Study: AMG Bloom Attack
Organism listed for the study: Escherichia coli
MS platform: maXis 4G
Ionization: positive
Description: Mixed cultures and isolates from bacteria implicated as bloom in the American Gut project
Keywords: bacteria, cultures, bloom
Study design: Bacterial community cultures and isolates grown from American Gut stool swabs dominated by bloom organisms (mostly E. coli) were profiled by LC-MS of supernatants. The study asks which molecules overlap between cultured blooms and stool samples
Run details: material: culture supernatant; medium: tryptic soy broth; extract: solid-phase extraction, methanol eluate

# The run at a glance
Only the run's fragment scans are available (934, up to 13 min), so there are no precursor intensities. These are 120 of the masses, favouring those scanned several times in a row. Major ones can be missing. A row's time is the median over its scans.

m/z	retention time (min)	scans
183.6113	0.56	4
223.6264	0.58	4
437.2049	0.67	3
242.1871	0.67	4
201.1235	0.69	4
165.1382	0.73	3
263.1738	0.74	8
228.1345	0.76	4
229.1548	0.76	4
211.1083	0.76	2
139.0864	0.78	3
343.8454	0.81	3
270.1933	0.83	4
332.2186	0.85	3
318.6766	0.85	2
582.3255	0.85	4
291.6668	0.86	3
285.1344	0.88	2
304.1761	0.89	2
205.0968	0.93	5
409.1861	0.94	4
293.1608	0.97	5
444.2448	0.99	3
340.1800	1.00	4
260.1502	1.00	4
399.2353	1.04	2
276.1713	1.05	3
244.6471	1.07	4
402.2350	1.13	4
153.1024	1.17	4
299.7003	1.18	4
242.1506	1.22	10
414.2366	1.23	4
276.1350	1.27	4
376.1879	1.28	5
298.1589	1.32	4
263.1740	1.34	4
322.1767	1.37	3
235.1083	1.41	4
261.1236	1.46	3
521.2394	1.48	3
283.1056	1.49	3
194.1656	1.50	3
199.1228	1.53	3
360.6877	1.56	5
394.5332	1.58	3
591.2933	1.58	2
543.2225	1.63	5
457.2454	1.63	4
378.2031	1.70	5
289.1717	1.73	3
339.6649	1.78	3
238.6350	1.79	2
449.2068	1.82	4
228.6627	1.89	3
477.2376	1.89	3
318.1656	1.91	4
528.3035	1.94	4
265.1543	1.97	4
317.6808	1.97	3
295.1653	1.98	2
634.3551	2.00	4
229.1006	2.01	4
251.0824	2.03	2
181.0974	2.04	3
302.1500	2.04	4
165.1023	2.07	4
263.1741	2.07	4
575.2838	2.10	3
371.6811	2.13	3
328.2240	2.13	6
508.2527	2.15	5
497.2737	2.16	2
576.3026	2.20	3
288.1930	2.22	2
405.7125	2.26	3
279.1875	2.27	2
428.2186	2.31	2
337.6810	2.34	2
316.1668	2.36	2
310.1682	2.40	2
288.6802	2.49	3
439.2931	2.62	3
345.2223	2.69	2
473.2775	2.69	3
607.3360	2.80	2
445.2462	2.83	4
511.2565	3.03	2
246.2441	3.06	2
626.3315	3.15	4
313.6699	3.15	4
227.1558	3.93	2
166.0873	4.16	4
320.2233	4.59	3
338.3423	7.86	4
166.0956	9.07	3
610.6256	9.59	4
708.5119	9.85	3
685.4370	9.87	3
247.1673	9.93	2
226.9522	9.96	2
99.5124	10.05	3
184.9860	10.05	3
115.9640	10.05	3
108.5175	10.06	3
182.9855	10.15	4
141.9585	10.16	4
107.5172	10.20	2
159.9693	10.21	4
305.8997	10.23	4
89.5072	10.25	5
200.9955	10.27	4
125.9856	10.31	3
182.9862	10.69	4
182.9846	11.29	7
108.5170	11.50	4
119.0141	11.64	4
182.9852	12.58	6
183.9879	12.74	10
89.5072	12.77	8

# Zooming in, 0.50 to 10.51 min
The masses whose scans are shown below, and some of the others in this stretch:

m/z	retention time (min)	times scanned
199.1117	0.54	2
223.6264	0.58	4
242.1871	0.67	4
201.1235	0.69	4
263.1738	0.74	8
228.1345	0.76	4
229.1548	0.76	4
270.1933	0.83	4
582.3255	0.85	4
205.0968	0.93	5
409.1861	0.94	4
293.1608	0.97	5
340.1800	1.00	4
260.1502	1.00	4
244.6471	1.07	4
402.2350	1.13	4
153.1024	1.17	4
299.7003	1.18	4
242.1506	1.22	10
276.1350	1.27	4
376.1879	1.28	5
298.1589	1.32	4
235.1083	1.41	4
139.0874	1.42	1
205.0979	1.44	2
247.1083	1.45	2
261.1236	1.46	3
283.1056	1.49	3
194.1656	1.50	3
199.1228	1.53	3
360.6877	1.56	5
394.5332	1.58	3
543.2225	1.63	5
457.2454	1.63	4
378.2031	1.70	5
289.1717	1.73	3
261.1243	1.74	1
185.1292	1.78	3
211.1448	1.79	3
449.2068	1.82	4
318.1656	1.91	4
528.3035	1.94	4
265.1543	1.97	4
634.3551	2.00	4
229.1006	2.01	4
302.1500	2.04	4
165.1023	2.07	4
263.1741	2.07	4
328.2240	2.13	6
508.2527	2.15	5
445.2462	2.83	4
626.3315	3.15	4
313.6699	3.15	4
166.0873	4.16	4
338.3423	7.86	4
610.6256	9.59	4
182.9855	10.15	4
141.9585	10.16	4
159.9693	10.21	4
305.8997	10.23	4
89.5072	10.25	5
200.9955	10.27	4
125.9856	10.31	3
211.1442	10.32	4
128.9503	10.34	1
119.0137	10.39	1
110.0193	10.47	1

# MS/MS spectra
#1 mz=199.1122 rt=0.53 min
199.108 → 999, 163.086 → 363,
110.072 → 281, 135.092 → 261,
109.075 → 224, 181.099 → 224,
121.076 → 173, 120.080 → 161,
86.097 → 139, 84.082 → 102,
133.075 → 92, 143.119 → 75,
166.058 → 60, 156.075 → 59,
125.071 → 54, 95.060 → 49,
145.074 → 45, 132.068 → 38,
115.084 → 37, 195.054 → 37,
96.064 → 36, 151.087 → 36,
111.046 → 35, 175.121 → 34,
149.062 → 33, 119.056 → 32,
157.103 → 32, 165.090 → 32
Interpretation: No annotation.

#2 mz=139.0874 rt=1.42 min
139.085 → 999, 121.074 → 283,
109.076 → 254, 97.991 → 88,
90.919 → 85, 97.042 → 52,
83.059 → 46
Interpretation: Tentative composition C7H11N2O+. Confidence 0.56.
Chance of each structure for C7H10N2O [M+H]+:
3-(2-methyl-1H-imidazol-5-yl)prop-2-en-1-ol, Cc1ncc(C=CCO)[nH]1 (0.20)
4,4a,5,8-tetrahydro-2H-pyrido[2,3-d][1,3]oxazine, C1=CNC2=NCOCC2C1 (0.06)
(3-amino-2-methyl-4-pyridinyl)methanol, Cc1nccc(CO)c1N (0.03)
other (0.71)
Fragment ions:
m/z 139.085 C7H11N2O+ (precursor)
m/z 121.074 C7H9N2+
m/z 109.076 C6H9N2+
m/z 83.059 C4H7N2+

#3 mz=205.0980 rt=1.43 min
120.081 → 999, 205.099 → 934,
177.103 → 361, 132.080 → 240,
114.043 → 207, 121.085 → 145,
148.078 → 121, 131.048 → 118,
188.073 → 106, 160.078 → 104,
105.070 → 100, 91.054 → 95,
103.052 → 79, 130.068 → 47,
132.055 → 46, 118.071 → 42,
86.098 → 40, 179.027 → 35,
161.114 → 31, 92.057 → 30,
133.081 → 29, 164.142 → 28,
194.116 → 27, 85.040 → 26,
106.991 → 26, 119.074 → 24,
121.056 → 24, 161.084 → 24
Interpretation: Tentatively O=C1CNC(=O)C(Cc2ccccc2)N1 or a related isomer (C11H12N2O2, [M+H]+). Confidence 0.55. Likely class: Carboxylic acids and derivatives.
Fragment ions:
m/z 205.099 C11H13N2O2+ (precursor)
m/z 177.103 C10H13N2O+
m/z 132.080 C9H10N+
m/z 131.048 C9H7O+
m/z 120.081 C8H10N+
m/z 105.070 C8H9+
m/z 91.054 C7H7+

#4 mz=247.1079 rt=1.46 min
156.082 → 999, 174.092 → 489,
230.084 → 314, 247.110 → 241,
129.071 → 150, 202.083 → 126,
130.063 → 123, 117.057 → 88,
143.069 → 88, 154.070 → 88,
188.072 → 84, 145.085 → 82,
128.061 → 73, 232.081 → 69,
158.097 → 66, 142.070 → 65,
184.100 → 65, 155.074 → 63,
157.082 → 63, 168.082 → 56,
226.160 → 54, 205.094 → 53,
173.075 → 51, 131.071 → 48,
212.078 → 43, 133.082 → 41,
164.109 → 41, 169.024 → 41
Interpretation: C13H15N2O3+; most likely C13H14N2O3 as [M+H]+. No structure assigned. This scan alone may not settle the call. Confidence 0.88.
Chance of each structure for C13H14N2O3 [M+H]+:
O=C(O)C1Cc2c([nH]c3ccccc23)C(CO)N1 (0.34)
3-(3-acetylindol-3-yl)-2-aminopropanoic acid, CC(=O)C1(CC(N)C(=O)O)C=Nc2ccccc21 (0.07)
2-amino-5-(1H-indol-3-yl)-4-oxopentanoic acid, NC(CC(=O)Cc1c[nH]c2ccccc12)C(=O)O (0.06)
N-Acetyltryptophan, CC(=O)NC(Cc1c[nH]c2ccccc12)C(=O)O (0.05)
other (0.48)
Fragment ions:
m/z 188.072 C11H10NO2+
m/z 174.092 C11H12NO+
m/z 158.097 C11H12N+
m/z 156.082 C11H10N+
m/z 143.069 C7H11O3+
m/z 131.071 C6H11O3+
m/z 129.071 C10H9+

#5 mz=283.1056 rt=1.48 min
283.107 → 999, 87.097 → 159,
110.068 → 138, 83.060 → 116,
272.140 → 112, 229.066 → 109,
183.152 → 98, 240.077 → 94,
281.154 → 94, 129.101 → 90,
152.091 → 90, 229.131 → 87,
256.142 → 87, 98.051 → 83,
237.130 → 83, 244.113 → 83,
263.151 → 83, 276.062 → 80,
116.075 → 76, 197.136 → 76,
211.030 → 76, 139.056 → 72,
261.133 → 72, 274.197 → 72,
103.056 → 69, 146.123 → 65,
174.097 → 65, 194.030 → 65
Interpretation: Ion formula C14H16N2NaO3+; adduct and structure open. This ion alone may not settle the call.

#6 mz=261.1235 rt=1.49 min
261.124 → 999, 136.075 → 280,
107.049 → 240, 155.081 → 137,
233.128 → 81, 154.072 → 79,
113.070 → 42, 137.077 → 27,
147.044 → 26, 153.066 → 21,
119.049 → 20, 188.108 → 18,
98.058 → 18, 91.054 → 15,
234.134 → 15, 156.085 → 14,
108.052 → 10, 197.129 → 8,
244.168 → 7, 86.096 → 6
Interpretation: Putatively cyclo(tyrosyl-prolyl) (C14H16N2O3, [M+H]+): O=C1C(Cc2ccc(O)cc2)N=C(O)C2CCCN12. Class: Carboxylic acids and derivatives.
Fragment ions:
m/z 261.124 C14H17N2O3+ (precursor)
m/z 233.128 C13H17N2O2+
m/z 188.108 C12H14NO+
m/z 155.081 C7H11N2O2+ (piece *C1N=C(O)C2CCCN2C1=O)
m/z 153.066 C7H9N2O2+ (piece *C1N=C(O)C2CCCN2C1=O)
m/z 147.044 C9H7O2+
m/z 136.075 C8H10NO+ tyrosine immonium
m/z 119.049 C8H7O+
m/z 113.070 C5H9N2O+
m/z 107.049 C7H7O+ hydroxybenzyl
m/z 98.058 C5H8NO+
m/z 91.054 C7H7+ benzyl/tropylium

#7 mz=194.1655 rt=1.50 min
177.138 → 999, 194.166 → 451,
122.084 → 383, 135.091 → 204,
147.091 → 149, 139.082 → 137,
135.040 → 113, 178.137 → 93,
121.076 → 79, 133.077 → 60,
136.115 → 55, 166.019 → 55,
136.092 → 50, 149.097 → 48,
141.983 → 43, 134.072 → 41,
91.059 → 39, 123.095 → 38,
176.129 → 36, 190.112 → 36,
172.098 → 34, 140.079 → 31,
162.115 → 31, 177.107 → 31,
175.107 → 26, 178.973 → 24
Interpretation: C11H20N3+; most likely C11H19N3 as [M+H]+. No structure assigned. This scan alone may not settle the call. Confidence 0.87.
Fragment ions:
m/z 194.166 C11H20N3+ (precursor)
m/z 177.138 C11H17N2+
m/z 135.091 C8H11N2+
m/z 121.076 C7H9N2+

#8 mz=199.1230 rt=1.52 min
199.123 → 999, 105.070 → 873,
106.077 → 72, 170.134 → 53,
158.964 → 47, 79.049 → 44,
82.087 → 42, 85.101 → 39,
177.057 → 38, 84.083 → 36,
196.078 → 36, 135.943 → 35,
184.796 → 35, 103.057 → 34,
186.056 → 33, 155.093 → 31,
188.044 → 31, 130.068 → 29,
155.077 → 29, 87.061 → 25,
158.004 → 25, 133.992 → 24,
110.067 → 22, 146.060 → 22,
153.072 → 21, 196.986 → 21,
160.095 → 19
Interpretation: Ion formula C13H15N2+; adduct and structure open. This scan alone may not settle the call. Confidence 0.97.
Chance of each structure:
1-[(3-methylphenyl)methyl]pyridin-1-ium-2-amine, Cc1cccc(C[n+]2ccccc2N)c1 as [M]+ (0.40)
1-[(3-methylphenyl)methyl]pyridin-4-imine, Cc1cccc(Cn2ccc(=N)cc2)c1 as [M+H]+ (0.11)
1-[(2-methylphenyl)methyl]pyridin-4-imine, Cc1ccccc1Cn1ccc(=N)cc1 as [M+H]+ (0.07)
other (0.42)
Fragment ions:
m/z 199.123 C13H15N2+ (precursor)
m/z 105.070 C8H9+

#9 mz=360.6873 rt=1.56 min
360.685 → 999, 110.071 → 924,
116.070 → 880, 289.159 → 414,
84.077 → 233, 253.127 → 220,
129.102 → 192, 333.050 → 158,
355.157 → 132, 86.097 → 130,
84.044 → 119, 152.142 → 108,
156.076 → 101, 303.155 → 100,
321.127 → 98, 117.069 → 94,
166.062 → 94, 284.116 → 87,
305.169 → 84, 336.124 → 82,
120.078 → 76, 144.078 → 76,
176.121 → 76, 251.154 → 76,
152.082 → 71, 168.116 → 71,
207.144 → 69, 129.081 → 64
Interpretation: By mass alone: 116.070 C5H10NO2+, 86.097 C5H12N+.

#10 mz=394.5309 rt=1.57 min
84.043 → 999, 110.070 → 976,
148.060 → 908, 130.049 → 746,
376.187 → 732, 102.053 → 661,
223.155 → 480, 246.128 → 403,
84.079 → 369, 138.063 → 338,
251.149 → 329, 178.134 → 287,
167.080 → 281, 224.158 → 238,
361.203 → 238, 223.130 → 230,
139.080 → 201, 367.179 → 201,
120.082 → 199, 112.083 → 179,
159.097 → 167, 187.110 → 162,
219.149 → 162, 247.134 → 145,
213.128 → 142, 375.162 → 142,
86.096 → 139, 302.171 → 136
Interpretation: By mass alone: 102.053 C4H8NO2+, 86.096 C5H12N+, 84.079 C5H10N+. Commonly read as 84.079 (lysine or pipecolate immonium), though other structures fit.

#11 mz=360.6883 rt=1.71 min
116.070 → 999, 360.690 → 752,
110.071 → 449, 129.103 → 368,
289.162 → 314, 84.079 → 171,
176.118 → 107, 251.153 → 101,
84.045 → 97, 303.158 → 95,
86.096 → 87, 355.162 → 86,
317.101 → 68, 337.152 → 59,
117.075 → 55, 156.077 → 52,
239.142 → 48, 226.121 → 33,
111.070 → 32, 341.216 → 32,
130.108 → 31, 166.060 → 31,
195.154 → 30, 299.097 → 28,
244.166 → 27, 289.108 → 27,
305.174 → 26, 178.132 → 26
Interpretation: By mass alone: 116.070 C5H10NO2+, 86.096 C5H12N+, 84.079 C5H10N+, 84.045 C4H6NO+. Commonly read as 84.079 (lysine or pipecolate immonium), though other structures fit.

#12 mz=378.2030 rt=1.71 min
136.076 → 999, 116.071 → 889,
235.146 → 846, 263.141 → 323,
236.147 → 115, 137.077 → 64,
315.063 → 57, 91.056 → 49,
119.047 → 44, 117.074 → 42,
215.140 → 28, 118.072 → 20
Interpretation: C19H28N3O5+; most likely C19H27N3O5 as [M+H]+. No structure assigned. Confidence 0.96. Likely class: Carboxylic acids and derivatives.
Chance of each structure for C19H27N3O5 [M+H]+:
Val-Tyr-Pro, CC(C)C(N)C(=O)NC(Cc1ccc(O)cc1)C(=O)N1CCCC1C(=O)O (0.27)
Tyr-Val-Pro, CC(C)C(NC(=O)C(N)Cc1ccc(O)cc1)C(=O)N1CCCC1C(=O)O (0.20)
other (0.53)
Fragment ions:
m/z 136.076 C8H10NO+
m/z 116.071 C5H10NO2+

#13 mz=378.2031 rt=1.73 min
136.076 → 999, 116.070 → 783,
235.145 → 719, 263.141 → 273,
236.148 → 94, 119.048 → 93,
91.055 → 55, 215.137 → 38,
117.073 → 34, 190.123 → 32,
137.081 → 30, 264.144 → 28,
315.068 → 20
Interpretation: C19H28N3O5+; most likely C19H27N3O5 as [M+H]+. No structure assigned. Confidence 0.96. Likely class: Carboxylic acids and derivatives.
Chance of each structure for C19H27N3O5 [M+H]+:
Val-Tyr-Pro, CC(C)C(N)C(=O)NC(Cc1ccc(O)cc1)C(=O)N1CCCC1C(=O)O (0.27)
Tyr-Val-Pro, CC(C)C(NC(=O)C(N)Cc1ccc(O)cc1)C(=O)N1CCCC1C(=O)O (0.20)
other (0.53)
Fragment ions:
m/z 235.145 C13H19N2O2+
m/z 136.076 C8H10NO+
m/z 119.048 C8H7O+
m/z 116.070 C5H10NO2+
m/z 91.055 C7H7+

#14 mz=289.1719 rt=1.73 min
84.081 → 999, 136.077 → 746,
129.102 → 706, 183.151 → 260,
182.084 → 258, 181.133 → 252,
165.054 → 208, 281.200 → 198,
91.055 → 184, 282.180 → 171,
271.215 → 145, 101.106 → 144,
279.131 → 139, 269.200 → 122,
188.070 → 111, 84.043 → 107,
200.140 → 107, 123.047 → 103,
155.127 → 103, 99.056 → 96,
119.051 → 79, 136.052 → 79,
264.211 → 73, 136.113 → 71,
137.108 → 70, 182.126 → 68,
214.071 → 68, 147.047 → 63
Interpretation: By mass alone: 137.108 C8H13N2+, 136.113 C9H14N+, 101.106 C5H13N2+, 99.056 C4H7N2O+, 84.081 C5H10N+. Commonly read as 84.081 (lysine or pipecolate immonium), though other structures fit.

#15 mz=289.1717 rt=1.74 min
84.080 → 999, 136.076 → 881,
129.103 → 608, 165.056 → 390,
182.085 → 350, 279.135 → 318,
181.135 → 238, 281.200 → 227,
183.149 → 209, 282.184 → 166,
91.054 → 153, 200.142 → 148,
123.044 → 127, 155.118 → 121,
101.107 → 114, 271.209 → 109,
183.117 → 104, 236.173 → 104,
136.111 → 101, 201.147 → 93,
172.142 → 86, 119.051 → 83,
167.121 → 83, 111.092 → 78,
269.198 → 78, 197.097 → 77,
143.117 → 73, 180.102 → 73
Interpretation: By mass alone: 111.092 C6H11N2+, 101.107 C5H13N2+, 84.080 C5H10N+. Commonly read as 84.080 (lysine or pipecolate immonium), though other structures fit.

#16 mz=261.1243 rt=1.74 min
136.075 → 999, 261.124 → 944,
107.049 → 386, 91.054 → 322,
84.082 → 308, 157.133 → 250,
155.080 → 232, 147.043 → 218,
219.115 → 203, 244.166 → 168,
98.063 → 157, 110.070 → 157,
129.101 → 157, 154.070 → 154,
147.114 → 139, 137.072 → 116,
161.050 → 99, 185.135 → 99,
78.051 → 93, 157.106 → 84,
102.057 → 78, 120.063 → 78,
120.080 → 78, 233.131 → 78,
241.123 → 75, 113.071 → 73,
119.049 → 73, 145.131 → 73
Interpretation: Tentatively cyclo(tyrosyl-prolyl), O=C1NC(Cc2ccc(O)cc2)C(=O)N2CCCC12 or a related isomer (C14H16N2O3, [M+H]+). Confidence 0.57. Likely class: Carboxylic acids and derivatives.
Fragment ions:
m/z 261.124 C14H17N2O3+ (precursor)
m/z 155.080 C7H11N2O2+
m/z 147.043 C9H7O2+
m/z 137.072 C7H9N2O+
m/z 136.075 C8H10NO+
m/z 129.101 C6H13N2O+
m/z 120.080 C8H10N+
m/z 119.049 C8H7O+
m/z 113.071 C5H9N2O+
m/z 107.049 C7H7O+
m/z 91.054 C7H7+

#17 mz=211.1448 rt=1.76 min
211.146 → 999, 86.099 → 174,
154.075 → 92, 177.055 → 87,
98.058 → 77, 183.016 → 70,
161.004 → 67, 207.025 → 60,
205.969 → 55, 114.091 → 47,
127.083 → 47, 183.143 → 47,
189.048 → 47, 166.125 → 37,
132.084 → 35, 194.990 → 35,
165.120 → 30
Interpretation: Tentative composition C11H19N2O2+. Possibly formed in the source.

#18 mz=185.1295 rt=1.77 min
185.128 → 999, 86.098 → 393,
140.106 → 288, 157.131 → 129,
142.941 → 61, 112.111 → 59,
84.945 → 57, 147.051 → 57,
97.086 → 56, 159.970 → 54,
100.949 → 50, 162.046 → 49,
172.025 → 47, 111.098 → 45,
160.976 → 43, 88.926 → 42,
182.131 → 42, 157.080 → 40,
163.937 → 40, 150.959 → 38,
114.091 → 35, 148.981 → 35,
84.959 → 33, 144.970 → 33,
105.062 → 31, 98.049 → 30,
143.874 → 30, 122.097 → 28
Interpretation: C9H17N2O2+; most likely C9H16N2O2 as [M+H]+. No structure assigned.

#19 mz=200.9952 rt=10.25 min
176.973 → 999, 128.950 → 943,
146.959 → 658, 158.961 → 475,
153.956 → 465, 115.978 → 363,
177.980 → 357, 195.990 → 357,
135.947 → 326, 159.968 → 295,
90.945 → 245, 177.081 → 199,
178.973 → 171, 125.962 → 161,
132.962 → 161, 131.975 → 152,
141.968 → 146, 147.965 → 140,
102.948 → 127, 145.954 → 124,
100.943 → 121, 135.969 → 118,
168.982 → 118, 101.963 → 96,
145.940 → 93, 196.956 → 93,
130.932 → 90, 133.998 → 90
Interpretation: Reads as inorganic or metal-containing ion. Confidence 0.80.

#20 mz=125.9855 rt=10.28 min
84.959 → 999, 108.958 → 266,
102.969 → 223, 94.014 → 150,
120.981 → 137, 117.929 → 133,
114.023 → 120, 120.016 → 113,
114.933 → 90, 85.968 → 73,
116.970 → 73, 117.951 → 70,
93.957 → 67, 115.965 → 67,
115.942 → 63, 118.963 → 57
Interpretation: Reads as inorganic or metal-containing ion. This scan alone may not settle the call. Confidence 0.78.

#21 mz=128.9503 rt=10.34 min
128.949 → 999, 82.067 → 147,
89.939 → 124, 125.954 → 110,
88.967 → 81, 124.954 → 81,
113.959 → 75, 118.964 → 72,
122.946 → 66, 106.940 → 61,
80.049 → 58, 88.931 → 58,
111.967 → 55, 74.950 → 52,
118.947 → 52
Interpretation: Tentative composition C2H3Cl2O2+. This scan alone may not settle the call.

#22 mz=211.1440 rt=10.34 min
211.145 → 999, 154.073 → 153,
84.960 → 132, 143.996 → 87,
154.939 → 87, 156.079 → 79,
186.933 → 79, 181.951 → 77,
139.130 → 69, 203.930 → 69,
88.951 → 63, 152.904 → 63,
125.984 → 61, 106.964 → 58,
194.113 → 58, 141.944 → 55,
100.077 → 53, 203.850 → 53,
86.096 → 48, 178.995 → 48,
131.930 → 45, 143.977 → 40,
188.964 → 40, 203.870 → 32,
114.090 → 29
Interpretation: Tentative composition C11H19N2O2+.

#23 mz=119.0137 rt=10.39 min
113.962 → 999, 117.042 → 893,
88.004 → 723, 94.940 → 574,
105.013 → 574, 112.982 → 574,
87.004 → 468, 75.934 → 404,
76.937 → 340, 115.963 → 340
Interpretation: Reads as inorganic or metal-containing ion. This scan alone may not settle the call. Confidence 0.73.

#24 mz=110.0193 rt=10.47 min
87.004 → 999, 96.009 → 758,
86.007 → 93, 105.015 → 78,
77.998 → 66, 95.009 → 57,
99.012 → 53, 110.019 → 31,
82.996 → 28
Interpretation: Reads as inorganic or metal-containing ion. This scan alone may not settle the call. Confidence 0.90.

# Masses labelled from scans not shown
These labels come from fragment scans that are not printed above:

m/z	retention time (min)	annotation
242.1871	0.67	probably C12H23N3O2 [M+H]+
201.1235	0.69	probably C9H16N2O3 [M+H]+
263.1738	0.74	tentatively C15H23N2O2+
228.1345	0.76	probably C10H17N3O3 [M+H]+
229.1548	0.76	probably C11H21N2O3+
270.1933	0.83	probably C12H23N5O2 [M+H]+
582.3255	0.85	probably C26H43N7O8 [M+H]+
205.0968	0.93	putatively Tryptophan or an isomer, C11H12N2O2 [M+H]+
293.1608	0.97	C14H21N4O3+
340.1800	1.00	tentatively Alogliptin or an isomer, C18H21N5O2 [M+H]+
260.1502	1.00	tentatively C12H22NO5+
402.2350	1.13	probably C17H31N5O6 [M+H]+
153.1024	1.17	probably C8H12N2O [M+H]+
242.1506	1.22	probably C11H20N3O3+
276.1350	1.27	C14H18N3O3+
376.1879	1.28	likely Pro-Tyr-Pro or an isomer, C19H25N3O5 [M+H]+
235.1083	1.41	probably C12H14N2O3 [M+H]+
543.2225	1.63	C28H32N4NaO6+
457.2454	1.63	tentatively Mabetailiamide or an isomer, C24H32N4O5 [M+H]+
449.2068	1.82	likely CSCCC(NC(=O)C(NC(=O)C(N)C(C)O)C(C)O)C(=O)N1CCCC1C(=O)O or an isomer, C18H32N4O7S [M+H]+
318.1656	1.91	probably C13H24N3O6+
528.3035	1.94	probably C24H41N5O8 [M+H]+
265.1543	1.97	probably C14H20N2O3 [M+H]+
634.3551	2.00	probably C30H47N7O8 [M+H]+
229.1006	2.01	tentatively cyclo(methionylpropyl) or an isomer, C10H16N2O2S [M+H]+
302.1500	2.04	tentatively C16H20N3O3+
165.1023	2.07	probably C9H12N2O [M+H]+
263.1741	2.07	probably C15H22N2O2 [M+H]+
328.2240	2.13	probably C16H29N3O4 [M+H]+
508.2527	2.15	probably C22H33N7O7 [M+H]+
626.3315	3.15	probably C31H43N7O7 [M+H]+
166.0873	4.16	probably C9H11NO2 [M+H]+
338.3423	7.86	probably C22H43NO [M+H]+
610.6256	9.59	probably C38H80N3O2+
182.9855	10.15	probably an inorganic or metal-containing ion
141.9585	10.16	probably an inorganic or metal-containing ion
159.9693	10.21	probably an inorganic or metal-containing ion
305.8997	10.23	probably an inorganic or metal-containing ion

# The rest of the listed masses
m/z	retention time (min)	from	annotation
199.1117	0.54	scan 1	unknown
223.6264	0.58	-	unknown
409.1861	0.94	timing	probably [2M+H]+ of the molecule that gives 205.0968 (putatively Tryptophan or an isomer)
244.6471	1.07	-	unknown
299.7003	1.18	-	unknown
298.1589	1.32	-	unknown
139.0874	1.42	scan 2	tentatively C7H11N2O+
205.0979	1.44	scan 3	tentatively O=C1CNC(=O)C(Cc2ccccc2)N1 or an isomer, C11H12N2O2 [M+H]+
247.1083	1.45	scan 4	probably C13H14N2O3 [M+H]+
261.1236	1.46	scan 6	putatively cyclo(tyrosyl-prolyl), C14H16N2O3 [M+H]+
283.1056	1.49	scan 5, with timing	probably [M+Na]+ of the molecule that gives 261.1236 (putatively cyclo(tyrosyl-prolyl))
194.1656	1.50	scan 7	probably C11H19N3 [M+H]+
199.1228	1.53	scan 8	probably C13H15N2+
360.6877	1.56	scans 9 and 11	unknown
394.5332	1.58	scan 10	unknown
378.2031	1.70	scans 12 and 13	probably C19H27N3O5 [M+H]+
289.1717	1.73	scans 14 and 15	unknown
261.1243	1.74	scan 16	tentatively cyclo(tyrosyl-prolyl) or an isomer, C14H16N2O3 [M+H]+
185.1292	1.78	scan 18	probably C9H16N2O2 [M+H]+
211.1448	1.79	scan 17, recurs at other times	tentatively C11H19N2O2+ (perhaps background, or a peak's tail)
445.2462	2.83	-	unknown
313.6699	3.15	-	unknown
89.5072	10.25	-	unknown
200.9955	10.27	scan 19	probably an inorganic or metal-containing ion
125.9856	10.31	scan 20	probably an inorganic or metal-containing ion
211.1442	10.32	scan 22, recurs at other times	tentatively C11H19N2O2+ (perhaps background, or a peak's tail)
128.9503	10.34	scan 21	tentatively C2H3Cl2O2+
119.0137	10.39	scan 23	probably an inorganic or metal-containing ion
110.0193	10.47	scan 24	probably an inorganic or metal-containing ion

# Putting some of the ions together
- At 0.93 min, 2 masses probably come from one molecule, putatively Tryptophan or an isomer (C11H12N2O2): 205.0968 [M+H]+ and 409.1861 [2M+H]+.
- At 1.46 min, 2 masses probably come from one molecule, putatively cyclo(tyrosyl-prolyl) (C14H16N2O3): 261.1236 [M+H]+ and 283.1056 [M+Na]+.